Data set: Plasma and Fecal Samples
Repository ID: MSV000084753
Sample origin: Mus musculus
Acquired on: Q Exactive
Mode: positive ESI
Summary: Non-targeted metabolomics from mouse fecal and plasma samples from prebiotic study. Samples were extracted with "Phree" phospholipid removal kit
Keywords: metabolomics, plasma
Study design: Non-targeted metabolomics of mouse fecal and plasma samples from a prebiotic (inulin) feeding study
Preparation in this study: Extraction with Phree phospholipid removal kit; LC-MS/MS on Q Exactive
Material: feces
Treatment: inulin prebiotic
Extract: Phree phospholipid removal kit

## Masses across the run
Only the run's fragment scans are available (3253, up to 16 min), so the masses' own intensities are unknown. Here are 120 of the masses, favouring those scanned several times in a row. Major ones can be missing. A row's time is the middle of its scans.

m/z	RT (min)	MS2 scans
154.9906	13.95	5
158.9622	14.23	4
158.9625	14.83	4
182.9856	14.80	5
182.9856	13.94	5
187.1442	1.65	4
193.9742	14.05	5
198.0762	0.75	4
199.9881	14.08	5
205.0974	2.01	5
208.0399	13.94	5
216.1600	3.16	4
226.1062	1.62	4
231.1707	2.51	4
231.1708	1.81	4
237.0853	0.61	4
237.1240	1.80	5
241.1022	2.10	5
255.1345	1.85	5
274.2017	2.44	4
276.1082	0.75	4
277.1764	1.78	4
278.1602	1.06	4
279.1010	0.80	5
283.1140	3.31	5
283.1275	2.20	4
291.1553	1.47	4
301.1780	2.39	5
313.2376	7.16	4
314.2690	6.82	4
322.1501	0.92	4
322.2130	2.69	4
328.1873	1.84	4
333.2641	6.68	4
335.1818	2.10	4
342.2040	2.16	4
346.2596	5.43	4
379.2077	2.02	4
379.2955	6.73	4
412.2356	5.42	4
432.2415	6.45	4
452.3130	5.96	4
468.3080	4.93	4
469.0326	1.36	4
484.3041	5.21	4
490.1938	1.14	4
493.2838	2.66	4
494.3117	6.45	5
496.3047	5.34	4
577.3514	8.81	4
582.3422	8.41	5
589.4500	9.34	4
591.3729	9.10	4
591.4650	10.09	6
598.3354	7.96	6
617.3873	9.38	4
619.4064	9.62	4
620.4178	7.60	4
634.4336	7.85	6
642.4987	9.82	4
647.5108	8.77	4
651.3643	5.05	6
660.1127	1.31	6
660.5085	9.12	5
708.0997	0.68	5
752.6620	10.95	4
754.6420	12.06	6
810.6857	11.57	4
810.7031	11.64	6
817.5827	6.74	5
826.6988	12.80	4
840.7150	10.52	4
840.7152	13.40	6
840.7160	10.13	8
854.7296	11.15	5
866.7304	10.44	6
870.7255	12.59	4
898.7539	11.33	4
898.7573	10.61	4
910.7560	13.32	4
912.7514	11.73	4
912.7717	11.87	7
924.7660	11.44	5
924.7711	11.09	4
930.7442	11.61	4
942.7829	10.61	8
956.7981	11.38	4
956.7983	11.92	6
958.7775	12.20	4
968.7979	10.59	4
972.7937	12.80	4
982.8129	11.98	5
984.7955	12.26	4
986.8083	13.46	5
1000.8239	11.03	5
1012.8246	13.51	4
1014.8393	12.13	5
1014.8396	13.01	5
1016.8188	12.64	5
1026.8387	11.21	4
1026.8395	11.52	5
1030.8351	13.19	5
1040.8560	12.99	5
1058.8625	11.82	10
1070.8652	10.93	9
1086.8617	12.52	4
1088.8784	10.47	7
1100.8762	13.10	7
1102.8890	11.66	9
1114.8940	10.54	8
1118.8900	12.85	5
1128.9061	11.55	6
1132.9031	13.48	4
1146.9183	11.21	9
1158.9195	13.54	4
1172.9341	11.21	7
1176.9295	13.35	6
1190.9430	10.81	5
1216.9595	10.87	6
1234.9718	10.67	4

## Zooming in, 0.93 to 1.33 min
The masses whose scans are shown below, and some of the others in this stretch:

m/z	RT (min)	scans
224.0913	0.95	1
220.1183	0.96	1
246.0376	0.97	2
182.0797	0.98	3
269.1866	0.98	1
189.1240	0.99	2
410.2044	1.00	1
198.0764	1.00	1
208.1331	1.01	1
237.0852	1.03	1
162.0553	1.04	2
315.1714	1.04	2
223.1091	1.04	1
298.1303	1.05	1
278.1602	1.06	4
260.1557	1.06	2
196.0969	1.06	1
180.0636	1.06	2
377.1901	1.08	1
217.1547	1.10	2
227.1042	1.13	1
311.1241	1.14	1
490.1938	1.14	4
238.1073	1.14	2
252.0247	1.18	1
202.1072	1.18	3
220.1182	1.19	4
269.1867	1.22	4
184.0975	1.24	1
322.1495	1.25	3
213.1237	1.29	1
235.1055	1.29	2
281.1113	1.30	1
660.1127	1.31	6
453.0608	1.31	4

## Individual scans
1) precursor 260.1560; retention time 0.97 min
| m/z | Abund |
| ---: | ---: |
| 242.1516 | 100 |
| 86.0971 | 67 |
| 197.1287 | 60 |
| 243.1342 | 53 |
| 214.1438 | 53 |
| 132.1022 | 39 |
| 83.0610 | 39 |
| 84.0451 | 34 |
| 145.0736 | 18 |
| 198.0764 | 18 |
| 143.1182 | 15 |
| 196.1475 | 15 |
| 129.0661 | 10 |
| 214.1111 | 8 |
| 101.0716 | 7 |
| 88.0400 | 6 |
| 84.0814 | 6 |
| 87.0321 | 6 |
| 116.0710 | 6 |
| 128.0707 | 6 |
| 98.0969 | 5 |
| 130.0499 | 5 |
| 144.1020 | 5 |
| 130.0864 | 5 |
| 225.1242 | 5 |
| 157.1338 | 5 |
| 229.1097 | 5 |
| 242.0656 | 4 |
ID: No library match. No formula scored well. Small ions: 143.1182 C7H15N2O+, 101.0716 C4H9N2O+, 83.0610 C4H7N2+.

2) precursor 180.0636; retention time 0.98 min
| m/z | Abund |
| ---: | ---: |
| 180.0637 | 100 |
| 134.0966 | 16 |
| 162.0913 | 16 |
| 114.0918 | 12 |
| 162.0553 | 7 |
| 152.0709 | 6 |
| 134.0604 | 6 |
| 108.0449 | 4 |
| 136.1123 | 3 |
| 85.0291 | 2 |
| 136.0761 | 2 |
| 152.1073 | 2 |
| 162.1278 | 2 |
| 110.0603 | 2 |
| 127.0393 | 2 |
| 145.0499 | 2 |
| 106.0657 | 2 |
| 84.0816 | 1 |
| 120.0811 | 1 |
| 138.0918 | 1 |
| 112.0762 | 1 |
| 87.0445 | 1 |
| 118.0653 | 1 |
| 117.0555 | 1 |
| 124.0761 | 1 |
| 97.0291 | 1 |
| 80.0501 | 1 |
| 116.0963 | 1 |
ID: Best ion formula, uncertain: C7H11NNaO3+. A better scan would help confirm this.

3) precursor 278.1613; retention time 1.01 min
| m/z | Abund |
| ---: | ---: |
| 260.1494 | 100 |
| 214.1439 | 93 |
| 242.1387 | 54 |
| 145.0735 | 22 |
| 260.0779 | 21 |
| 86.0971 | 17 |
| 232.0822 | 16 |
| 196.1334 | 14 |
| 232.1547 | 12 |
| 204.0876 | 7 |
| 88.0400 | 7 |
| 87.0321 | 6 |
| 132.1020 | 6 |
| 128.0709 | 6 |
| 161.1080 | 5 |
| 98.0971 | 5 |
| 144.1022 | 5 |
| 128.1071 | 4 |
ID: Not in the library, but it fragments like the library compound (CC(C)CC(NC(C=O)C(O)C(O)C(O)CO)C(=O)O) offset by -15.9949 = -O. Ion C12H24NO6+, neutral C12H23NO6. Treat the relationship as a lead only.
Peaks: 86.0971: C5H12N+ (loss of C7H12O6); 128.0709: C6H10NO2+ (loss of C6H14O4); 128.1071: C7H14NO+ (loss of C5H10O5); 132.1020: C6H14NO2+ (loss of C6H10O4); 196.1334: C11H18NO2+; 204.0876: C8H14NO5+ (loss of C4H10O); 214.1439: C11H20NO3+ (loss of CH2O2 + H2O); 232.1547: C11H22NO4+ (loss of CH2O2); 242.1387: C12H20NO4+ (loss of 2 H2O); 260.1494: C12H22NO5+ (loss of H2O)

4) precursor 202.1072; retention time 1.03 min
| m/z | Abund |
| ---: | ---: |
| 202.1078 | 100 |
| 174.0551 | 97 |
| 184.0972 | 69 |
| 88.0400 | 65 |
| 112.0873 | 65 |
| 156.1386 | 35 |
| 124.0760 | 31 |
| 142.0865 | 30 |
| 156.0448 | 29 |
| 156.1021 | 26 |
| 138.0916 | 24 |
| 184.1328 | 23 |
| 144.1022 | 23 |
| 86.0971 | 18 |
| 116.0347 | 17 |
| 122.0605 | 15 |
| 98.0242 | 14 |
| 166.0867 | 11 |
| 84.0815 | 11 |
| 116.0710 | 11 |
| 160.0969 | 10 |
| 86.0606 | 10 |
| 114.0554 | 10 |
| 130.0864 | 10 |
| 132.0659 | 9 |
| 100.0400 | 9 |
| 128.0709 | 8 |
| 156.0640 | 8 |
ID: Best ion formula, uncertain: C9H16NO4+.
Peaks: 84.0815: C5H10N+ (loss of C4H6O4); 86.0606: C4H8NO+ (loss of C5H8O3); 86.0971: C5H12N+ (loss of C4H4O4); 88.0400: C3H6NO2+ (loss of C6H10O2); 98.0242: C4H4NO2+ (loss of C5H12O2); 100.0400: C4H6NO2+ (loss of C5H10O2); 114.0554: C5H8NO2+ (loss of C4H8O2); 116.0347: C4H6NO3+ (loss of C5H10O); 116.0710: C5H10NO2+ (loss of C4H6O2); 122.0605: C7H8NO+; 124.0760: C7H10NO+ (loss of C2H6O3); 128.0709: C6H10NO2+ (loss of C3H6O2); 130.0864: C6H12NO2+ (loss of C3H4O2); 132.0659: C5H10NO3+ (loss of C4H6O); 138.0916: C8H12NO+ (loss of CH2O2 + H2O); 142.0865: C7H12NO2+ (loss of C2H4O2); 144.1022: C7H14NO2+ (loss of C2H2O2); 156.1021: C8H14NO2+ (loss of CH2O2); 160.0969: C7H14NO3+ (loss of C2H2O); 166.0867: C9H12NO2+ (loss of 2 H2O); 184.0972: C9H14NO3+ (loss of H2O); 202.1078: C9H16NO4+ precursor

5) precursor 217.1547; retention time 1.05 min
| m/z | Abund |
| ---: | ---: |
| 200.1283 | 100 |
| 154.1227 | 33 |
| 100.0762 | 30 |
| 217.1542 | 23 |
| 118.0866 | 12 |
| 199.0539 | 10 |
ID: C10H21N2O3+; most likely C10H20N2O3 as [M+H]+. No structure assigned. Likely class: Carboxylic acids and derivatives.
Structure candidates for C10H20N2O3 [M+H]+, most likely first: 2-(5-aminopentanoylamino)-3-methylbutanoic acid, CC(C)C(NC(=O)CCCCN)C(=O)O 0.15; other 0.85
Peaks: 100.0762: C5H10NO+ (loss of C5H11NO2); 118.0866: C5H12NO2+ (loss of C5H9NO); 154.1227: C9H16NO+ (loss of CH5NO2); 200.1283: C10H18NO3+ (loss of NH3); 217.1542: C10H21N2O3+ precursor

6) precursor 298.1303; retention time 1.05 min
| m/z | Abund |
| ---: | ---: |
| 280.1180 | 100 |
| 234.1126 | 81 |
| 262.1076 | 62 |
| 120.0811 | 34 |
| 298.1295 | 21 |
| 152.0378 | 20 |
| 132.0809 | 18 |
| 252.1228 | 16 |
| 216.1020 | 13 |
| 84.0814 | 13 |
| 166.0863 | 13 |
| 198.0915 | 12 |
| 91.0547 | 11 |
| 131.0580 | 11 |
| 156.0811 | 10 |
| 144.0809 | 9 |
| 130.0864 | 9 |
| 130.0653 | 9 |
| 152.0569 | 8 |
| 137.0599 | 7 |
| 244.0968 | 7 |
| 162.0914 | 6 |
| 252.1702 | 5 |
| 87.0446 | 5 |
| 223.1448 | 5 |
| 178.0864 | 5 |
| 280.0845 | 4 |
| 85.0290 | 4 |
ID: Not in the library, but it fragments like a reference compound (O=CC(NC(Cc1ccccc1)C(=O)O)C(O)C(O)C(O)CO) offset by -30.0106 = -CH2O. So [M+H]+ of C14H19NO6. Treat the relationship as a lead only.
Peaks: 85.0290: C4H5O2+; 87.0446: C4H7O2+; 91.0547: C7H7+; 120.0811: C8H10N+ (loss of C6H10O6); 130.0653: C9H8N+ (loss of C5H12O6); 132.0809: C9H10N+ (loss of C5H10O6); 144.0809: C10H10N+ (loss of C4H10O6); 156.0811: C11H10N+; 162.0914: C10H12NO+ (loss of C4H8O5); 166.0863: C9H12NO2+ (loss of C5H8O4); 178.0864: C10H12NO2+ (loss of C4H8O4); 198.0915: C13H12NO+; 216.1020: C13H14NO2+; 234.1126: C13H16NO3+ (loss of CH2O2 + H2O); 244.0968: C14H14NO3+ (loss of 3 H2O); 252.1228: C13H18NO4+ (loss of CH2O2); 262.1076: C14H16NO4+ (loss of 2 H2O); 280.1180: C14H18NO5+ (loss of H2O); 298.1295: C14H20NO6+ precursor

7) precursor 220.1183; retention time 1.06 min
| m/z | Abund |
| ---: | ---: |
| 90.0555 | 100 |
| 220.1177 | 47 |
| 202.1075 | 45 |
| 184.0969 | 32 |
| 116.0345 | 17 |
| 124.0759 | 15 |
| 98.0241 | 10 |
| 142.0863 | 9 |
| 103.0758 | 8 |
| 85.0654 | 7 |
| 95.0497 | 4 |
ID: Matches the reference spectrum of pantothenic acid. Formula C9H17NO5, ion [M+H]+, structure N(CCC(=O)O)C(=O)C(O)C(C)(C)CO.
Peaks: 85.0654: C5H9O+ (loss of C4H9NO4); 90.0555: C3H8NO2+ (loss of C6H10O3); 95.0497: C6H7O+; 98.0241: C4H4NO2+; 103.0758: C5H11O2+ (*C(O)C(C)(C)CO); 116.0345: C4H6NO3+ (*C(=O)NCCC(=O)O); 124.0759: C7H10NO+; 142.0863: C7H12NO2+ (loss of C2H6O3); 184.0969: C9H14NO3+ (loss of 2 H2O); 202.1075: C9H16NO4+ (loss of H2O); 220.1177: C9H18NO5+ precursor

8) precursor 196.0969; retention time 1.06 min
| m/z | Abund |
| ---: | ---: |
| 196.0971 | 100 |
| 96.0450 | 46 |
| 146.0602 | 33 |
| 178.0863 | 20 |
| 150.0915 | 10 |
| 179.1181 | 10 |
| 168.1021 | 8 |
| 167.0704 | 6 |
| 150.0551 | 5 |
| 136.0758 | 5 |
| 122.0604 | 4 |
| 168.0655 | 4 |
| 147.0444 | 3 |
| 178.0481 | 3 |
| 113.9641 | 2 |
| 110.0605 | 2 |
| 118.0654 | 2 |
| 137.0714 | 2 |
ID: Ion formula C10H14NO3+; adduct and structure open.
Peaks: 96.0450: C5H6NO+ (loss of C5H8O2); 110.0605: C6H8NO+ (loss of C4H6O2); 118.0654: C8H8N+ (loss of C2H6O3); 122.0604: C7H8NO+ (loss of C3H6O2); 136.0758: C8H10NO+ (loss of C2H4O2); 146.0602: C9H8NO+; 147.0444: C9H7O2+; 150.0551: C8H8NO2+ (loss of C2H6O); 150.0915: C9H12NO+ (loss of CH2O2); 167.0704: C9H11O3+ (loss of CH3N); 168.0655: C8H10NO3+ (loss of C2H4); 168.1021: C9H14NO2+ (loss of CO); 178.0863: C10H12NO2+ (loss of H2O); 196.0971: C10H14NO3+ precursor

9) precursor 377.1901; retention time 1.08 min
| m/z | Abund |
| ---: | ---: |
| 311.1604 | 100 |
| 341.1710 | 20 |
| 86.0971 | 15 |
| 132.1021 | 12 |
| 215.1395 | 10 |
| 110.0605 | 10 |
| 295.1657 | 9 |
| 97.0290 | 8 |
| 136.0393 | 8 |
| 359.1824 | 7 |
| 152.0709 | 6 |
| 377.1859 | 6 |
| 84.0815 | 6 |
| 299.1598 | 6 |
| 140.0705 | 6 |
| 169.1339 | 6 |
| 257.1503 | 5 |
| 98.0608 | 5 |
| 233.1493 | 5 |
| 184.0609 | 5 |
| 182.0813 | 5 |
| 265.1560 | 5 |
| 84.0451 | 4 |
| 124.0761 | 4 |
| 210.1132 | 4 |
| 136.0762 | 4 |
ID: Best ion formula, uncertain: C16H29N2O8+.
Peaks: 84.0451: C4H6NO+; 84.0815: C5H10N+; 86.0971: C5H12N+; 97.0290: C5H5O2+; 98.0608: C5H8NO+; 110.0605: C6H8NO+; 124.0761: C7H10NO+; 132.1021: C6H14NO2+; 136.0393: C7H6NO2+; 136.0762: C8H10NO+; 140.0705: C7H10NO2+; 152.0709: C8H10NO2+; 169.1339: C9H17N2O+; 182.0813: C9H12NO3+ (loss of C7H17NO5); 184.0609: C8H10NO4+ (loss of C8H19NO4); 210.1132: C11H16NO3+ (loss of C5H13NO5); 215.1395: C10H19N2O3+ (loss of C6H10O5); 233.1493: C10H21N2O4+ (loss of C6H8O4); 257.1503: C12H21N2O4+ (loss of C4H8O4); 265.1560: C14H21N2O3+; 295.1657: C15H23N2O4+; 299.1598: C14H23N2O5+ (loss of C2H6O3); 311.1604: C15H23N2O5+; 341.1710: C16H25N2O6+ (loss of 2 H2O); 359.1824: C16H27N2O7+ (loss of H2O)

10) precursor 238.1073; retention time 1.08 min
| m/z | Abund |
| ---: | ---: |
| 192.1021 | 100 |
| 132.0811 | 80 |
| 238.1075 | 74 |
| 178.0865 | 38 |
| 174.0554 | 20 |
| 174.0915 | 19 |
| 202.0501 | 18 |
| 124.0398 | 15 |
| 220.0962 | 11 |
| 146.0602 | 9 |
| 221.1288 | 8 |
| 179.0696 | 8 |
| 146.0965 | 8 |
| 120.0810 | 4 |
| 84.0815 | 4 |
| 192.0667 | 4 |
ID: C12H16NO4+; most likely C12H15NO4 as [M+H]+. No structure assigned.
Peaks: 84.0815: C5H10N+ (loss of C7H6O4); 120.0810: C8H10N+ (loss of C4H6O4); 124.0398: C6H6NO2+ (loss of C6H10O2); 132.0811: C9H10N+ (loss of C3H6O4); 146.0602: C9H8NO+ (loss of C3H8O3); 146.0965: C10H12N+ (loss of C2H4O4); 174.0554: C10H8NO2+; 174.0915: C11H12NO+ (loss of CH2O2 + H2O); 178.0865: C10H12NO2+ (loss of C2H4O2); 192.0667: C10H10NO3+ (loss of C2H6O); 192.1021: C11H14NO2+ (loss of CH2O2); 220.0962: C12H14NO3+ (loss of H2O); 238.1075: C12H16NO4+ precursor

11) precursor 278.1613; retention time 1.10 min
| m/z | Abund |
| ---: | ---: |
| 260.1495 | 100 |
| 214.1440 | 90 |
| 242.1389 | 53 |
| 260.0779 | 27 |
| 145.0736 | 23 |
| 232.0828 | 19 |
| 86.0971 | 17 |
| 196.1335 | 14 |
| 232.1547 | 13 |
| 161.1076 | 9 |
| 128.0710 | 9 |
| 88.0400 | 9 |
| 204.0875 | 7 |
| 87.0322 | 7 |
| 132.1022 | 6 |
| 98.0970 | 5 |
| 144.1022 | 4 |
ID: C12H24NO6+; most likely C12H23NO6 as [M+H]+. No structure assigned.
Peaks: 86.0971: C5H12N+ (loss of C7H12O6); 88.0400: C3H6NO2+ (loss of C9H18O4); 98.0970: C6H12N+ (loss of C6H12O6); 128.0710: C6H10NO2+ (loss of C6H14O4); 132.1022: C6H14NO2+ (loss of C6H10O4); 144.1022: C7H14NO2+ (loss of C5H10O4); 196.1335: C11H18NO2+; 204.0875: C8H14NO5+ (loss of C4H10O); 214.1440: C11H20NO3+ (loss of CH2O2 + H2O); 232.1547: C11H22NO4+ (loss of CH2O2); 242.1389: C12H20NO4+ (loss of 2 H2O); 260.1495: C12H22NO5+ (loss of H2O)

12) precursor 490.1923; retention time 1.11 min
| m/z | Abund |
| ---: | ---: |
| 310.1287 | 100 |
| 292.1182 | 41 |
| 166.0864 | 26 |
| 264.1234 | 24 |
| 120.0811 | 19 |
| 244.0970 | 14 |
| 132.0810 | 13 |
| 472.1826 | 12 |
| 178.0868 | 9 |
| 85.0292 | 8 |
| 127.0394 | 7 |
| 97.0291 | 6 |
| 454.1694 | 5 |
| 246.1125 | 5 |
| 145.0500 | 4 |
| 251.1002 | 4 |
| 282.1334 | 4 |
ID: Ion formula C21H32NO12+; adduct and structure open. Likely class: Carboxylic acids and derivatives.
Peaks: 85.0292: C4H5O2+; 97.0291: C5H5O2+; 120.0811: C8H10N+; 127.0394: C6H7O3+; 132.0810: C9H10N+; 145.0500: C6H9O4+; 166.0864: C9H12NO2+; 178.0868: C10H12NO2+; 244.0970: C14H14NO3+; 246.1125: C14H16NO3+; 264.1234: C14H18NO4+; 282.1334: C14H20NO5+; 292.1182: C15H18NO5+ (loss of C6H14O7); 310.1287: C15H20NO6+ (loss of C6H12O6); 472.1826: C21H30NO11+ (loss of H2O)

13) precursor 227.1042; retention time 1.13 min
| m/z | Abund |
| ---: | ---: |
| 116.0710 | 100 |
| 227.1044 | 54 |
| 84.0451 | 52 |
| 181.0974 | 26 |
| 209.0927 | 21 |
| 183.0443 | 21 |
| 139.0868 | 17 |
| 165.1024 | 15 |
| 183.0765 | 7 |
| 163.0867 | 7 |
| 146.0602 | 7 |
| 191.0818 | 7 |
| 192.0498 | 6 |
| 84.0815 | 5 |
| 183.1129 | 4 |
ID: C10H15N2O4+; most likely C10H14N2O4 as [M+H]+. No structure assigned.
Structure candidates for C10H14N2O4 [M+H]+, most likely first: PyroGlu-Pro, O=C1CCC(C(=O)N2CCCC2C(=O)O)N1 0.29; CC1=NC(C(=O)N2CCCC2C(=O)O)CO1 0.05; Cyclo(Pro-Glu), O=C(O)CCC1NC(=O)C2CCCN2C1=O 0.03; other 0.63
Peaks: 84.0451: C4H6NO+ (loss of C6H9NO3); 84.0815: C5H10N+ (loss of C5H5NO4); 116.0710: C5H10NO2+ (loss of C5H5NO2); 139.0868: C7H11N2O+ (loss of C3H4O3); 146.0602: C9H8NO+; 163.0867: C9H11N2O+ (loss of CH2O2 + H2O); 165.1024: C9H13N2O+ (loss of CH2O3); 181.0974: C9H13N2O2+ (loss of CH2O2); 183.0765: C8H11N2O3+ (loss of C2H4O); 183.1129: C9H15N2O2+ (loss of CO2); 191.0818: C10H11N2O2+ (loss of 2 H2O); 209.0927: C10H13N2O3+ (loss of H2O); 227.1044: C10H15N2O4+ precursor

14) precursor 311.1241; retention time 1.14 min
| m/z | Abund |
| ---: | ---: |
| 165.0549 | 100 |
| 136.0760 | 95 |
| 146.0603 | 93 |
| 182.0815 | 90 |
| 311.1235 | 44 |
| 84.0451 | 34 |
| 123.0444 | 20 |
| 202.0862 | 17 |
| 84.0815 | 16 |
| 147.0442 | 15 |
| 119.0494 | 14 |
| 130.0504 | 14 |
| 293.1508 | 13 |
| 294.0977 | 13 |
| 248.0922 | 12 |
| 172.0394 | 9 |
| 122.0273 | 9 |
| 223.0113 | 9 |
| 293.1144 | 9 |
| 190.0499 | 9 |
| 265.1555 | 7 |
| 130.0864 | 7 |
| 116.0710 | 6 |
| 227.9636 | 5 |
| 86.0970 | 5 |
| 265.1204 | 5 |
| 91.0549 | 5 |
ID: C14H18N2O6, [M+H]+: Glutamyltyrosine or an isomer (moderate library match). NC(CCC(O)=NC(Cc1ccc(O)cc1)C(=O)O)C(=O)O.
Peaks: 84.0451: C4H6NO+; 119.0494: C8H7O+ (loss of C6H12N2O5); 123.0444: C7H7O2+ (loss of C7H12N2O4); 130.0504: C5H8NO3+ (loss of C9H11NO3); 136.0760: C8H10NO+ (loss of C6H9NO5); 147.0442: C9H7O2+ (loss of C5H12N2O4); 165.0549: C9H9O3+ (loss of C5H10N2O3); 182.0815: C9H12NO3+ (loss of C5H7NO3); 202.0862: C12H12NO2+ (loss of C2H7NO4); 248.0922: C13H14NO4+ (loss of CH5NO2); 294.0977: C14H16NO6+ (loss of NH3); 311.1235: C14H19N2O6+ precursor

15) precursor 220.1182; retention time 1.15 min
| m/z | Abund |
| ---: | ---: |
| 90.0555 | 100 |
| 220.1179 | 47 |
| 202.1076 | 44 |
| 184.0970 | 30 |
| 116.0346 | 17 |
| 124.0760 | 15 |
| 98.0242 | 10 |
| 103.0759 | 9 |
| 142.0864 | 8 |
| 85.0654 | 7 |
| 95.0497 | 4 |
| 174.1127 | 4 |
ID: pantothenic acid, C9H17NO5, [M+H]+, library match (level 2). SMILES CC(C)(CO)C(O)C(=O)NCCC(=O)O Regioisomers cannot be ruled out by MS2.
Peaks: 85.0654: C5H9O+ (loss of C4H9NO4); 90.0555: C3H8NO2+ (loss of C6H10O3); 95.0497: C6H7O+; 98.0242: C4H4NO2+; 103.0759: C5H11O2+ (*C(O)C(C)(C)CO); 116.0346: C4H6NO3+ (*C(=O)NCCC(=O)O); 124.0760: C7H10NO+; 142.0864: C7H12NO2+ (loss of C2H6O3); 174.1127: C8H16NO3+ (loss of CH2O2); 184.0970: C9H14NO3+ (loss of 2 H2O); 202.1076: C9H16NO4+ (loss of H2O); 220.1179: C9H18NO5+ precursor

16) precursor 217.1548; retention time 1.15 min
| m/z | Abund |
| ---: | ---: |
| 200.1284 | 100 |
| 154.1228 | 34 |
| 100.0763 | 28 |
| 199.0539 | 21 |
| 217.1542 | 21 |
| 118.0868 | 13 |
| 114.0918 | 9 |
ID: C10H21N2O3+; most likely C10H20N2O3 as [M+H]+. No structure assigned. Likely class: Carboxylic acids and derivatives.
Structure candidates for C10H20N2O3 [M+H]+, most likely first: 2-(5-aminopentanoylamino)-3-methylbutanoic acid, CC(C)C(NC(=O)CCCCN)C(=O)O 0.15; other 0.85
Peaks: 100.0763: C5H10NO+ (loss of C5H11NO2); 114.0918: C6H12NO+ (loss of C4H9NO2); 118.0868: C5H12NO2+ (loss of C5H9NO); 154.1228: C9H16NO+ (loss of CH5NO2); 200.1284: C10H18NO3+ (loss of NH3); 217.1542: C10H21N2O3+ precursor

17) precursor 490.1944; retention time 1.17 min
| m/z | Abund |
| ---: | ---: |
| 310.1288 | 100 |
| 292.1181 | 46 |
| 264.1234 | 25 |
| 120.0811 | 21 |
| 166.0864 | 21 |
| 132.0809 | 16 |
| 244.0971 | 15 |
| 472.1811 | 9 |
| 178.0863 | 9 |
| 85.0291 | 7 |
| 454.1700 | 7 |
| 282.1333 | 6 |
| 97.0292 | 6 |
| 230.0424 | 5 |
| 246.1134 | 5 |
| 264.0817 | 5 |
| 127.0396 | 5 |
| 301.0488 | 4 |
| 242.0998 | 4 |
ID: C21H32NO12+; most likely C21H31NO12 as [M+H]+. No structure assigned.
Structure candidates for C21H31NO12 [M+H]+, most likely first: O=C(O)C(Cc1ccccc1)NCC1(O)OCC(O)C(OC2OC(CO)C(O)C(O)C2O)C1O 0.19; O=C(O)C(Cc1ccccc1)NCC1(O)OC(CO)C(OC2OC(CO)C(O)C(O)C2O)C1O (in silico) 0.05; other 0.76
Peaks: 85.0291: C4H5O2+; 97.0292: C5H5O2+; 120.0811: C8H10N+; 127.0396: C6H7O3+; 132.0809: C9H10N+; 166.0864: C9H12NO2+; 178.0863: C10H12NO2+; 244.0971: C14H14NO3+; 246.1134: C14H16NO3+; 264.1234: C14H18NO4+; 282.1333: C14H20NO5+; 292.1181: C15H18NO5+ (loss of C6H14O7); 310.1288: C15H20NO6+ (loss of C6H12O6); 454.1700: C21H28NO10+ (loss of 2 H2O); 472.1811: C21H30NO11+ (loss of H2O)

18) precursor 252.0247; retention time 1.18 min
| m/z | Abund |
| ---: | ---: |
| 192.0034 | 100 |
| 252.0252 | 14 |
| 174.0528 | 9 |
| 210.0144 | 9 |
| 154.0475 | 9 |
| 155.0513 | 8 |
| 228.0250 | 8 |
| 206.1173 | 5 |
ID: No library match. Candidate ion formulas, none certain: C5H12NNaO7P+, score 0.16. Neutral losses: C2H4O2 to 192.0034.

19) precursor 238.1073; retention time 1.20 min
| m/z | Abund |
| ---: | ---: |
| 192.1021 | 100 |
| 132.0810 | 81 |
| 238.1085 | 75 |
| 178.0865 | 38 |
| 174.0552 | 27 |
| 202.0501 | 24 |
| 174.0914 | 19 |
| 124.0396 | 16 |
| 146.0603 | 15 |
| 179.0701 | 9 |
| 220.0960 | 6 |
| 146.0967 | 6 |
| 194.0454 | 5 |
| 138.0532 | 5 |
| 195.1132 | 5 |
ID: C12H16NO4+; most likely C12H15NO4 as [M+H]+. No structure assigned.
Peaks: 124.0396: C6H6NO2+ (loss of C6H10O2); 132.0810: C9H10N+ (loss of C3H6O4); 146.0603: C9H8NO+ (loss of C3H8O3); 146.0967: C10H12N+ (loss of C2H4O4); 174.0552: C10H8NO2+; 174.0914: C11H12NO+ (loss of CH2O2 + H2O); 178.0865: C10H12NO2+ (loss of C2H4O2); 179.0701: C10H11O3+ (loss of C2H5NO); 192.1021: C11H14NO2+ (loss of CH2O2); 194.0454: C9H8NO4+ (loss of C3H8); 238.1085: C12H16NO4+ precursor

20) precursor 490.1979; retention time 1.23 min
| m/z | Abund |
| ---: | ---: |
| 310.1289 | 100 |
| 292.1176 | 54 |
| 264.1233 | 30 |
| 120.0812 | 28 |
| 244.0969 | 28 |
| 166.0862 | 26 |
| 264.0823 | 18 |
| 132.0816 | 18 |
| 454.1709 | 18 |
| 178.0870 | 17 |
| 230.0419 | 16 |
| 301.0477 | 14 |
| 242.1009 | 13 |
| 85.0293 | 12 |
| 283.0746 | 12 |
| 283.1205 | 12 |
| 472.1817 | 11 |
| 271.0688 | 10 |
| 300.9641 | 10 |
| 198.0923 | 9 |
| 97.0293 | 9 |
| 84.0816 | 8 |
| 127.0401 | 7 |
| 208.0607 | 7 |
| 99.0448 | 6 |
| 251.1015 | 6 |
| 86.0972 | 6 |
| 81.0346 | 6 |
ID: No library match. No formula scored well. Small ions: 132.0816 C9H10N+, 120.0812 C8H10N+, 99.0448 C5H7O2+, 97.0293 C5H5O2+, 86.0972 C5H12N+, 85.0293 C4H5O2+, 84.0816 C5H10N+. Possible markers: 120.0812 (phenylalanine immonium).

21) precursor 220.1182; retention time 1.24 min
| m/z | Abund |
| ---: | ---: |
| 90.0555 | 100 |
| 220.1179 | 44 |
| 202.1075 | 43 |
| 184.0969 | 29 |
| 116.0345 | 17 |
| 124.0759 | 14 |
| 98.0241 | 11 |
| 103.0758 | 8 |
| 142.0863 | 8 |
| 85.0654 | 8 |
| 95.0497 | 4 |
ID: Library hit: pantothenic acid; C9H17NO5; [M+H]+; CC(C)(CO)C(O)C(=O)NCCC(=O)O.
Peaks: 85.0654: C5H9O+ (loss of C4H9NO4); 90.0555: C3H8NO2+ (loss of C6H10O3); 95.0497: C6H7O+; 98.0241: C4H4NO2+; 103.0758: C5H11O2+ (*C(O)C(C)(C)CO); 116.0345: C4H6NO3+ (*C(=O)NCCC(=O)O); 124.0759: C7H10NO+; 142.0863: C7H12NO2+ (loss of C2H6O3); 184.0969: C9H14NO3+ (loss of 2 H2O); 202.1075: C9H16NO4+ (loss of H2O); 220.1179: C9H18NO5+ precursor

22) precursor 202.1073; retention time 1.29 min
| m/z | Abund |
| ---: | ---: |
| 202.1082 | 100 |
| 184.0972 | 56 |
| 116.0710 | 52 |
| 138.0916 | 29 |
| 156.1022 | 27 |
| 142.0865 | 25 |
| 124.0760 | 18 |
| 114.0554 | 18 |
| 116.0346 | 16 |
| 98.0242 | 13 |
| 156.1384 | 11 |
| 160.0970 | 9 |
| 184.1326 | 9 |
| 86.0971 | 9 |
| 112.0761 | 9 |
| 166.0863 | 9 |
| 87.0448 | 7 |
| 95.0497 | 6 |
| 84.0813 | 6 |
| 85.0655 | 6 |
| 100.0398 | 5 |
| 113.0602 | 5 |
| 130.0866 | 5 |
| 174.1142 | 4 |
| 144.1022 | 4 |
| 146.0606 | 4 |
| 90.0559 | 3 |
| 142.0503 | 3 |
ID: This mass peaks at the same time as that of scan 7, and together they fit one molecule, C9H17NO5, as [M+H]+ there and [M+H-H2O]+ here. The ion is then C9H16NO4+.
Peaks: 84.0813: C5H10N+ (loss of C4H6O4); 85.0655: C5H9O+ (loss of C4H7NO3); 86.0971: C5H12N+ (loss of C4H4O4); 87.0448: C4H7O2+ (loss of C5H9NO2); 90.0559: C3H8NO2+ (loss of C6H8O2); 95.0497: C6H7O+ (loss of C3H9NO3); 98.0242: C4H4NO2+ (loss of C5H12O2); 100.0398: C4H6NO2+ (loss of C5H10O2); 112.0761: C6H10NO+ (loss of C3H6O3); 113.0602: C6H9O2+ (loss of C3H7NO2); 114.0554: C5H8NO2+ (loss of C4H8O2); 116.0346: C4H6NO3+ (loss of C5H10O); 116.0710: C5H10NO2+ (loss of C4H6O2); 124.0760: C7H10NO+ (loss of C2H6O3); 130.0866: C6H12NO2+ (loss of C3H4O2); 138.0916: C8H12NO+ (loss of CH2O2 + H2O); 142.0503: C6H8NO3+ (loss of C3H8O); 142.0865: C7H12NO2+ (loss of C2H4O2); 144.1022: C7H14NO2+ (loss of C2H2O2); 156.1022: C8H14NO2+ (loss of CH2O2); 160.0970: C7H14NO3+ (loss of C2H2O); 166.0863: C9H12NO2+ (loss of 2 H2O); 184.0972: C9H14NO3+ (loss of H2O); 202.1082: C9H16NO4+ precursor

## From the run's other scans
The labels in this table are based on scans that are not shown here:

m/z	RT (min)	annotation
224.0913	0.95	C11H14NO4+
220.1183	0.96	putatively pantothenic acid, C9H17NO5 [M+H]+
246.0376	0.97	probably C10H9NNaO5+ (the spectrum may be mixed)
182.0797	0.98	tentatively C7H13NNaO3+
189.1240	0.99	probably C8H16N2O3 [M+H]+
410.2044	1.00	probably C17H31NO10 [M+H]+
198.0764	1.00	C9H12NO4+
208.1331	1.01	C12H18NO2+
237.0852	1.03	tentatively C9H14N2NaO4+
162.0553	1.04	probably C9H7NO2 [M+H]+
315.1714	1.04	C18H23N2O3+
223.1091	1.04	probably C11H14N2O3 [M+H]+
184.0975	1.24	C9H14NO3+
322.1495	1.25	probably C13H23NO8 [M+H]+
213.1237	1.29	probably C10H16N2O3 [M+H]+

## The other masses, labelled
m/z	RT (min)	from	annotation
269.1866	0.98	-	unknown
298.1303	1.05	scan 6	probably C14H19NO6 [M+H]+
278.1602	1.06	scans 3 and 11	probably C12H23NO6 [M+H]+
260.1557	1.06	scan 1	unknown
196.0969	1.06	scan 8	C10H14NO3+
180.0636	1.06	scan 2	tentatively C7H11NNaO3+
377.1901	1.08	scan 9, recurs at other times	tentatively C16H29N2O8+ (perhaps background, or a peak's tail)
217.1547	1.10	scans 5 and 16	probably C10H20N2O3 [M+H]+
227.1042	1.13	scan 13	probably C10H14N2O4 [M+H]+
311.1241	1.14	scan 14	tentatively Glutamyltyrosine or an isomer, C14H18N2O6 [M+H]+
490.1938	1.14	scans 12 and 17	probably C21H31NO12 [M+H]+
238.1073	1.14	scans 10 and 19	probably C12H15NO4 [M+H]+
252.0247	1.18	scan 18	unknown
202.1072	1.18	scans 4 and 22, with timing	probably [M+H-H2O]+ of the molecule that gives 220.1182 (putatively pantothenic acid)
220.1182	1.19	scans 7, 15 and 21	putatively pantothenic acid, C9H17NO5 [M+H]+
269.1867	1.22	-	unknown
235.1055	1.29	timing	probably [M+Na]+ of the molecule that gives 213.1237 (C10H16N2O3)
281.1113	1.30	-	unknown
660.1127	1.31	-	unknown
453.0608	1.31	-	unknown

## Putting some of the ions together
- At 1.19 min, 2 masses probably come from one molecule, putatively pantothenic acid (C9H17NO5): 220.1182 [M+H]+ and 202.1072 [M+H-H2O]+.
- At 1.29 min, 2 masses probably come from one molecule, C10H16N2O3: 213.1237 [M+H]+ and 235.1055 [M+Na]+.